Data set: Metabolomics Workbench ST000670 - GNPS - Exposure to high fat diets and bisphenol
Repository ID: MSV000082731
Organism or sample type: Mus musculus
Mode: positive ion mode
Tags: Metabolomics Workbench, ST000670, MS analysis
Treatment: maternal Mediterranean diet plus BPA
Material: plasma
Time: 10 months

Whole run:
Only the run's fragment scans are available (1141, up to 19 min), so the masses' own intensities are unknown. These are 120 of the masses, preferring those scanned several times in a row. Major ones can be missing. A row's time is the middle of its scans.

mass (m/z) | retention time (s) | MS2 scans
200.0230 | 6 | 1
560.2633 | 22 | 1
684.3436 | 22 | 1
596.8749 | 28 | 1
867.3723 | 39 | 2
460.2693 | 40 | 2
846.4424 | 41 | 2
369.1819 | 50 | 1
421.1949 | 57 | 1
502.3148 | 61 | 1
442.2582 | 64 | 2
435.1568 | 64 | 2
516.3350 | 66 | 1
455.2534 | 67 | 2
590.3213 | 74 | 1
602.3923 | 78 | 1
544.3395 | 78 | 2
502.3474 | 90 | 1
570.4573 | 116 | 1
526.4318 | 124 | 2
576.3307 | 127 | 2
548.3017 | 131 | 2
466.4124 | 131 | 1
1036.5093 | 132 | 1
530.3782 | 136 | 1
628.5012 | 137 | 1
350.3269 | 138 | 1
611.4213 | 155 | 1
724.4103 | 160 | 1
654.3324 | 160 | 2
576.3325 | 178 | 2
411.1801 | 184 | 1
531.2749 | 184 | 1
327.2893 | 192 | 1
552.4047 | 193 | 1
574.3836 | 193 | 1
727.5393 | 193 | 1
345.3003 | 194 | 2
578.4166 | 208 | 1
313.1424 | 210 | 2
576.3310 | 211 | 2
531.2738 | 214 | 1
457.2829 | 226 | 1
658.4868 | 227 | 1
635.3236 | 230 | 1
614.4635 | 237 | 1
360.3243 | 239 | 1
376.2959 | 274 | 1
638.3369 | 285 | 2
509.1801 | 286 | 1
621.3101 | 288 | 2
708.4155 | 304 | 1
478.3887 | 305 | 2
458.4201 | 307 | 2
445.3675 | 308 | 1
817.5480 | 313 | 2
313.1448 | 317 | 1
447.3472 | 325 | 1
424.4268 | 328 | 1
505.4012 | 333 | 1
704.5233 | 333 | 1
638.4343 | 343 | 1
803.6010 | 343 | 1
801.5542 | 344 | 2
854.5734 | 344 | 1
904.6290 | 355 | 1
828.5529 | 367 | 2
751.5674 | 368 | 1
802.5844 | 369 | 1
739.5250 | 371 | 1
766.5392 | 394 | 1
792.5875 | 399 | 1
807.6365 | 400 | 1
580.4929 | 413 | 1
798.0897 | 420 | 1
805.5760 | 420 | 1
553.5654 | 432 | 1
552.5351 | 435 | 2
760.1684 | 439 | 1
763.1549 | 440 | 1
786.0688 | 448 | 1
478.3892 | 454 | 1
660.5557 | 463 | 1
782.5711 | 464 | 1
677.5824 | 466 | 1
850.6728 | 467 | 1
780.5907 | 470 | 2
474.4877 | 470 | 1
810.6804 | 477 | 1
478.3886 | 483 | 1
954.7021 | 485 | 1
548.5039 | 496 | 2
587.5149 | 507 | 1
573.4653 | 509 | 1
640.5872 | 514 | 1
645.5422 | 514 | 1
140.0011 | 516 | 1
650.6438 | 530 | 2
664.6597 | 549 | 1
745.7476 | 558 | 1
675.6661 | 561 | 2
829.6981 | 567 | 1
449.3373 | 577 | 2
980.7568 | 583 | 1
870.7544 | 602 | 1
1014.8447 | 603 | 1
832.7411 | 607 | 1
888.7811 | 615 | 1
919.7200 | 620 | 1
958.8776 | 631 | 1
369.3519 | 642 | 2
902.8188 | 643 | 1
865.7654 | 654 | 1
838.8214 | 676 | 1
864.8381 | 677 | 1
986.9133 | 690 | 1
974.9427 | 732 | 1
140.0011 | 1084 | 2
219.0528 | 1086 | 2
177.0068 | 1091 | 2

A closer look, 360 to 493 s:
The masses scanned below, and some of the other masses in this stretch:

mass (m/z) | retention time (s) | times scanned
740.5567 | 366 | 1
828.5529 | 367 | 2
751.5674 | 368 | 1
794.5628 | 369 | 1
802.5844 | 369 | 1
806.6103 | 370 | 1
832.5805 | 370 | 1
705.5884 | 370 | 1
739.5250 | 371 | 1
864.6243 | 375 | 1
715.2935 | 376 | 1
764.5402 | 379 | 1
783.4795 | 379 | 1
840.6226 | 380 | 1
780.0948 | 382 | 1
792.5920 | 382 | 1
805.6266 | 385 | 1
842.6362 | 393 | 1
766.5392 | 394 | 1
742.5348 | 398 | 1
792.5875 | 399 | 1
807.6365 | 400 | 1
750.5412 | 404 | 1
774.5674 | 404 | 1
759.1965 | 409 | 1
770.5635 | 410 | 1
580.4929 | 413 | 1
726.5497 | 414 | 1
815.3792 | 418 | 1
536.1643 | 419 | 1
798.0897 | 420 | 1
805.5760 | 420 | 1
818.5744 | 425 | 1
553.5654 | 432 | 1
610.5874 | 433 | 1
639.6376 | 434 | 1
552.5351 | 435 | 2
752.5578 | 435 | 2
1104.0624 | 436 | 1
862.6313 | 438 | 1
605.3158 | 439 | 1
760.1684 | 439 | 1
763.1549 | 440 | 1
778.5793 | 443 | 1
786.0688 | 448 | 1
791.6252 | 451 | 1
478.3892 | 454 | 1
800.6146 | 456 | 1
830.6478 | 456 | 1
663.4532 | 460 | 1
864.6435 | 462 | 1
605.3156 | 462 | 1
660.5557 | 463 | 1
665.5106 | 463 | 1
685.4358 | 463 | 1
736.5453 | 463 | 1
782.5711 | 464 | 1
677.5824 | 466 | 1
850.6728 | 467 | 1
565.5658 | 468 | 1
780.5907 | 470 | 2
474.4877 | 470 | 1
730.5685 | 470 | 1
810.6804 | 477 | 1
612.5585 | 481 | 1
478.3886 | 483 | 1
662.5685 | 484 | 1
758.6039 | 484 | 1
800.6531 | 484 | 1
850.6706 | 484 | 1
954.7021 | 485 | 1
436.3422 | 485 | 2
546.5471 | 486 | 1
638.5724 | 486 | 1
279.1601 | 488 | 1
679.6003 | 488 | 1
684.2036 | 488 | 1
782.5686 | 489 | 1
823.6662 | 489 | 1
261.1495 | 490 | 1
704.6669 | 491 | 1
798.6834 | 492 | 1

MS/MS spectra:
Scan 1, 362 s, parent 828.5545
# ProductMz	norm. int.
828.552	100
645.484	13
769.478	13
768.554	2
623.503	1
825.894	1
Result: Likely formula C46H80NO8P ([M+Na]+, ion C46H80NNaO8P+). Likely class: Glycerophospholipids.
Peaks:
  769.478: C43H71NaO8P+ loss of C3H9N
  828.552: C46H80NNaO8P+ (precursor)

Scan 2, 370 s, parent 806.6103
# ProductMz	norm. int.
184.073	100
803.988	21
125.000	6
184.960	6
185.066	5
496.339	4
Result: Composition C47H85NO7P+; not identified further.
Peaks:
  125.000: C2H6O4P+
  184.073: C5H15NO4P+
  496.339: C24H51NO7P+

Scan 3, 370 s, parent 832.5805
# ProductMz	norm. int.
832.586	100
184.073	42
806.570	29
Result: Best ion formula, uncertain: C46H84NNaO8P+.

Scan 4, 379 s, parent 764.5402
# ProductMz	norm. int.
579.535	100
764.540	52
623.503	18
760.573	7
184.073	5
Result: Level 3: PS 34:0 | C40H78NO10P | [M+H]+.
Peaks:
  579.535: C37H71O4+
  623.503: C34H72O7P+
  764.540: C40H79NO10P+ (precursor)

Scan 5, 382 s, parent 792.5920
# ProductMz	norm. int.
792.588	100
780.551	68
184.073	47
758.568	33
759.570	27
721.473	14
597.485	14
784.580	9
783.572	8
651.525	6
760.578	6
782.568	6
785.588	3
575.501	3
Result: [M+H]+ of PC O-38:6, C46H82NO7P (rule-based lipid annotation). Only the total of carbons and double bonds is known.
Peaks:
  184.073: C5H15NO4P+
  575.501: C37H67O4+
  792.588: C46H83NO7P+ (precursor)

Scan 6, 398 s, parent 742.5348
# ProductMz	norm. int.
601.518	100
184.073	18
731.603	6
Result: Best ion formula, uncertain: C41H77NO8P+. Likely class: Glycerophospholipids.
Peaks:
  184.073: C5H15NO4P+
  601.518: C39H69O4+

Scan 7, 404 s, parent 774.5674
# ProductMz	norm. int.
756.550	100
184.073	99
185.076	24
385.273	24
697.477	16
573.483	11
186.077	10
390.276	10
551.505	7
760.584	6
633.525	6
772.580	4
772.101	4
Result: Likely the lipid PC 34:2;O (C42H80NO9P, [M+H]+).
Peaks:
  184.073: C5H15NO4P+
  390.276: C20H41NO4P+
  551.505: C35H67O4+
  697.477: C39H70O8P+
  756.550: C42H79NO8P+ loss of H2O

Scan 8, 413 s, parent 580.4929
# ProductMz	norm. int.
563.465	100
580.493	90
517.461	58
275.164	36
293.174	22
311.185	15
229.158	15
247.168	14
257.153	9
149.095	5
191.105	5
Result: Likely formula C35H62O5 ([M+NH4]+, ion C35H66NO5+).
Peaks:
  149.095: C10H13O+
  191.105: C12H15O2+
  229.158: C16H21O+
  247.168: C16H23O2+
  257.153: C17H21O2+
  275.164: C17H23O3+
  293.174: C17H25O4+
  311.185: C17H27O5+
  517.461: C34H61O3+ loss of CH5NO2
  563.465: C35H63O5+ loss of NH3
  580.493: C35H66NO5+ (precursor)

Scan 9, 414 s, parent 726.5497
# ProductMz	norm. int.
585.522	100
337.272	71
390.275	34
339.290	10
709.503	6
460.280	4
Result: Composition C41H77NO7P+; not identified further. Likely class: Glycerophospholipids.
Peaks:
  337.272: C21H37O3+
  339.290: C21H39O3+
  390.275: C20H41NO4P+
  460.280: C23H43NO6P+
  585.522: C39H69O3+

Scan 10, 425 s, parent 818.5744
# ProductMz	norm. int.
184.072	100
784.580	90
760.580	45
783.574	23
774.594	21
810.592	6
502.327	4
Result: Formula only (level 4): ion C47H81NO8P+; adduct uncertain.
Peaks:
  184.072: C5H15NO4P+
  502.327: C26H49NO6P+

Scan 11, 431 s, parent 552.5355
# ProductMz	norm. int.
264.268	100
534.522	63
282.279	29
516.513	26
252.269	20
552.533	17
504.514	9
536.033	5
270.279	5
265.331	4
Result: Level 3: Cer 18:1;O2/17:0 | C35H69NO3 | [M+H]+. Double-bond positions are not determined.
Peaks:
  252.269: C17H34N+
  264.268: C18H34N+
  270.279: C17H36NO+
  282.279: C18H36NO+
  504.514: C34H66NO+ loss of CH4O2
  516.513: C35H66NO+ loss of 2 H2O
  534.522: C35H68NO2+ loss of H2O
  552.533: C35H70NO3+ (precursor)

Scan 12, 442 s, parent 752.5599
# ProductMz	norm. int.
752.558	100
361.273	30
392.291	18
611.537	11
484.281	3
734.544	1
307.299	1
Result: Composition C43H79NO7P+; not identified further. Likely class: Glycerophospholipids.
Peaks:
  307.299: C21H39O+
  361.273: C23H37O3+
  392.291: C20H43NO4P+
  484.281: C25H43NO6P+
  611.537: C41H71O3+
  734.544: C43H77NO6P+ loss of H2O
  752.558: C43H79NO7P+ (precursor)

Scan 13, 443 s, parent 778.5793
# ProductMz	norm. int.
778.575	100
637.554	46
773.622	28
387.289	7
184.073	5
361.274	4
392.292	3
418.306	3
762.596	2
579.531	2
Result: Composition C45H81NO7P+; not identified further.

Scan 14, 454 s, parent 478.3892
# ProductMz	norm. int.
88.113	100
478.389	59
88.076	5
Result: Composition C29H52NO4+; not identified further.
Peaks:
  88.076: C4H10NO+
  88.113: C5H14N+
  478.389: C29H52NO4+ (precursor)

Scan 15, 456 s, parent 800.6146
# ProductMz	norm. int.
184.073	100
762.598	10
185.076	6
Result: Composition C45H87NO8P+; not identified further.
Peaks:
  184.073: C5H15NO4P+
  762.598: C42H85NO8P+ loss of C3H2

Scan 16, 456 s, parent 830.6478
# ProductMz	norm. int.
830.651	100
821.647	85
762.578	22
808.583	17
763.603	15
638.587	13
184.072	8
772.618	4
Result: Composition C48H89NNaO8+; not identified further. This ion alone may not settle the call.

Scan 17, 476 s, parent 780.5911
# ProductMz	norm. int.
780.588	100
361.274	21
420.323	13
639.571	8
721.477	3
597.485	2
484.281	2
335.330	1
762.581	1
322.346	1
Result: Likely formula C45H82NO7P ([M+H]+, ion C45H83NO7P+).
Peaks:
  322.346: C22H44N+
  335.330: C23H43O+
  361.274: C23H37O3+
  484.281: C25H43NO6P+
  639.571: C43H75O3+
  762.581: C45H81NO6P+ loss of H2O
  780.588: C45H83NO7P+ (precursor)

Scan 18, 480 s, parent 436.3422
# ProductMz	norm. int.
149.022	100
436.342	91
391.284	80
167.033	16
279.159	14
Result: Likely formula C26H42O4 ([M+NH4]+, ion C26H46NO4+).
Peaks:
  149.022: C8H5O3+
  167.033: C8H7O4+
  279.159: C16H23O4+
  391.284: C24H39O4+ loss of C2H7N
  436.342: C26H46NO4+ (precursor)

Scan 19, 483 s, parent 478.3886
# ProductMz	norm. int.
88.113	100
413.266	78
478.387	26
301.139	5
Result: Best ion formula, uncertain: C29H52NO4+. This scan alone may not settle the call.
Peaks:
  88.113: C5H14N+
  478.387: C29H52NO4+ (precursor)

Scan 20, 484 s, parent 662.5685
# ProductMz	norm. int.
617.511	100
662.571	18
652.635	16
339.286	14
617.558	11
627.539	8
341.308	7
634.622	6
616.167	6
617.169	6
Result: Best ion formula, uncertain: C41H76NO5+.
Peaks:
  617.511: C39H69O5+ loss of C2H7N
  627.539: C41H71O4+ loss of H2O + NH3
  662.571: C41H76NO5+ (precursor)

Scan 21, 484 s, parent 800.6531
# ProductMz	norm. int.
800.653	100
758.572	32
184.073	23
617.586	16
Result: Composition C46H91NO7P+; not identified further. Likely class: Glycerophospholipids.
Peaks:
  184.073: C5H15NO4P+
  617.586: C41H77O3+
  800.653: C46H91NO7P+ (precursor)

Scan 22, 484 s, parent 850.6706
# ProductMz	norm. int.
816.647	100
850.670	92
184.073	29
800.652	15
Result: Best ion formula, uncertain: C50H93NO7P+. This scan alone may not settle the call.

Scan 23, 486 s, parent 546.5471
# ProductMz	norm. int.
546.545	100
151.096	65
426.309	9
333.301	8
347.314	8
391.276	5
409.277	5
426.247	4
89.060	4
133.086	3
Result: Fragments with one fitting formula: 133.086 C6H13O3+, 89.060 C4H9O2+.

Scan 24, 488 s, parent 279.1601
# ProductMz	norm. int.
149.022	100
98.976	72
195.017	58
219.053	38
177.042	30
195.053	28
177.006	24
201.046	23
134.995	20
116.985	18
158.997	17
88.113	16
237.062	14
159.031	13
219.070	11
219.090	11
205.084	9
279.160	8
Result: Likely formula C16H22O4 ([M+H]+, ion C16H23O4+). Some main peaks are unassigned, so the spectrum may be mixed.

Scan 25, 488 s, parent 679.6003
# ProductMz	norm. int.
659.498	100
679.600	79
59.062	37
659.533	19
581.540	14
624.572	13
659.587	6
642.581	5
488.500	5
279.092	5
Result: Likely inorganic or metal-containing ion. This scan alone may not settle the call.

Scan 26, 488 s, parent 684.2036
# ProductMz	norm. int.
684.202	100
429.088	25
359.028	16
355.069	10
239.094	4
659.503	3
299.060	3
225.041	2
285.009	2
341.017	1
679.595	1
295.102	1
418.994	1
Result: Likely siloxane background ion.

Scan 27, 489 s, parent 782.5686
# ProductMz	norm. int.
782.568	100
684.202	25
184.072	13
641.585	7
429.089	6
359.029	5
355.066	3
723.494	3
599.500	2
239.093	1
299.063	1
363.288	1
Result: Best ion formula, uncertain: C44H81NO8P+.

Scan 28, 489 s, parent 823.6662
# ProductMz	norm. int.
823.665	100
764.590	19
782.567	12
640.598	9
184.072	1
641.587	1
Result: Likely formula C46H93N2O6P ([M+Na]+, ion C46H93N2NaO6P+).
Peaks:
  764.590: C43H84NNaO6P+ loss of C3H9N
  823.665: C46H93N2NaO6P+ (precursor)

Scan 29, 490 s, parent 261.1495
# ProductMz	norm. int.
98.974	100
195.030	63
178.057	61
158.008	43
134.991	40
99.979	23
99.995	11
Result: Best ion formula, uncertain: C16H21O3+. This ion alone may not settle the call.

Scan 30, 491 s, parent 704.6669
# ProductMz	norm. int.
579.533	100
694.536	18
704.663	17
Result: Tentative formulas, best first: C44H86N3O3+, score 0.25.

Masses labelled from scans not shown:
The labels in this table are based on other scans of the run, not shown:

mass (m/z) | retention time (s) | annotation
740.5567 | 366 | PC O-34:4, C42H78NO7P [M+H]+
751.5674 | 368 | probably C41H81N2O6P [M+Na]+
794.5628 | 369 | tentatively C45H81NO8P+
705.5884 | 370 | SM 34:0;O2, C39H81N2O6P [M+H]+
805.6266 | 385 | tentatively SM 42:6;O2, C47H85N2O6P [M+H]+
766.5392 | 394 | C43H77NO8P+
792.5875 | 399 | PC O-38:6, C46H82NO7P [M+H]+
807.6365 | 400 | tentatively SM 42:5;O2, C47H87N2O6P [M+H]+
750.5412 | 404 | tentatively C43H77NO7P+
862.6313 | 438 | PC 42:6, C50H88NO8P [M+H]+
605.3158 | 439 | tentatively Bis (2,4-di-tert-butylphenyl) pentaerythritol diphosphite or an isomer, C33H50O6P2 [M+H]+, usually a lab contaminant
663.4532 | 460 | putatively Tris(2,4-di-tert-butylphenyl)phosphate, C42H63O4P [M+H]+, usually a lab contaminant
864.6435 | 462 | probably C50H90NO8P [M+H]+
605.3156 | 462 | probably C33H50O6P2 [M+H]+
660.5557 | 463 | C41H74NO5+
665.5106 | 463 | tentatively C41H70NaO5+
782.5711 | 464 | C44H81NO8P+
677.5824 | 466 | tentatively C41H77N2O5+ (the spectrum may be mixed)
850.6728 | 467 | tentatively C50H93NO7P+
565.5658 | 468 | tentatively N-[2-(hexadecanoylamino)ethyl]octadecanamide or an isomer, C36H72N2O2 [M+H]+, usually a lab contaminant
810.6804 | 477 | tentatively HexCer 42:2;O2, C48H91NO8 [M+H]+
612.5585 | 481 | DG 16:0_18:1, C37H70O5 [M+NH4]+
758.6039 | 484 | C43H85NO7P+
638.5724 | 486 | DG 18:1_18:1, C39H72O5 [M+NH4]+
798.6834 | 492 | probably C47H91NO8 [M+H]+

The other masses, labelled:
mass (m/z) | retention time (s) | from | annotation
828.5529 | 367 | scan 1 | probably C46H80NO8P [M+Na]+
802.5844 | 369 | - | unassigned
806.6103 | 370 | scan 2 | C47H85NO7P+
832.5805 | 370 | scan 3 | tentatively C46H84NNaO8P+
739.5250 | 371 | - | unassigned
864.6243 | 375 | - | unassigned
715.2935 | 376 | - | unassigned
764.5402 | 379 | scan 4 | PS 34:0, C40H78NO10P [M+H]+
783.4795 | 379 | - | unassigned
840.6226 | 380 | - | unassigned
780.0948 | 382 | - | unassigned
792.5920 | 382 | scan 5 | PC O-38:6, C46H82NO7P [M+H]+
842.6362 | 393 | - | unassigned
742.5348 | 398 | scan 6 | tentatively C41H77NO8P+
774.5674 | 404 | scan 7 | likely PC 34:2;O, C42H80NO9P [M+H]+
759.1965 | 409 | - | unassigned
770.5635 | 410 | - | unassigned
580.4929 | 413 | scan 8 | probably C35H62O5 [M+NH4]+
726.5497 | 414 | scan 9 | C41H77NO7P+
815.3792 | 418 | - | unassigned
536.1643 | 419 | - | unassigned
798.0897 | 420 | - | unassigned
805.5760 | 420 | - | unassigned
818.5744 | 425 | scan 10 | C47H81NO8P+
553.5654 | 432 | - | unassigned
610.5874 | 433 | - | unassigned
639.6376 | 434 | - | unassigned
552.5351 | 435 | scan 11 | Cer 18:1;O2/17:0, C35H69NO3 [M+H]+
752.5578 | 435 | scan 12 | C43H79NO7P+
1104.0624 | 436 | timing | probably [2M+H]+ of the molecule that gives 552.5351 (Cer 18:1;O2/17:0)
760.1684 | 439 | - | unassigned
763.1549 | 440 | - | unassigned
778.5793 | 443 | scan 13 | probably C45H81NO7P+
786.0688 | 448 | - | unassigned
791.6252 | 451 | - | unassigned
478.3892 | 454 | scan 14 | C29H52NO4+
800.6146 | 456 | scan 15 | C45H87NO8P+
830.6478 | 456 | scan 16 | probably C48H89NNaO8+
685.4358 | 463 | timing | probably [M+Na]+ of the molecule that gives 663.4532 (putatively Tris(2,4-di-tert-butylphenyl)phosphate), usually a lab contaminant
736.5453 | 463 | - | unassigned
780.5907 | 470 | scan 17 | probably C45H82NO7P [M+H]+
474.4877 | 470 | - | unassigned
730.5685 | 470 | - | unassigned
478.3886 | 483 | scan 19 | tentatively C29H52NO4+
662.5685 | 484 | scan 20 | tentatively C41H76NO5+
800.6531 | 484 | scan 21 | C46H91NO7P+
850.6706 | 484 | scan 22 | tentatively C50H93NO7P+
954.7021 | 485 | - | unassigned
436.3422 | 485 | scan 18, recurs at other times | probably C26H42O4 [M+NH4]+ (perhaps background, or a peak's tail)
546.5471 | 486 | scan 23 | unassigned
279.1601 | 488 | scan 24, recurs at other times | probably C16H22O4 [M+H]+ (the spectrum may be mixed) (perhaps background, or a peak's tail)
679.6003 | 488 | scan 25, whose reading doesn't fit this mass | unassigned
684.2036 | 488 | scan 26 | probably a siloxane background ion
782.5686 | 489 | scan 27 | tentatively C44H81NO8P+
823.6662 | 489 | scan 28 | probably C46H93N2O6P [M+Na]+
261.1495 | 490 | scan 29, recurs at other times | tentatively C16H21O3+ (perhaps background, or a peak's tail)
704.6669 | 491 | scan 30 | unassigned

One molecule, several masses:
- At 435 s, 2 masses probably come from one molecule, Cer 18:1;O2/17:0 (C35H69NO3): 552.5351 [M+H]+ and 1104.0624 [2M+H]+.
- At 460 s, 2 masses probably come from one molecule, putatively Tris(2,4-di-tert-butylphenyl)phosphate (C42H63O4P), usually a lab contaminant: 663.4532 [M+H]+ and 685.4358 [M+Na]+.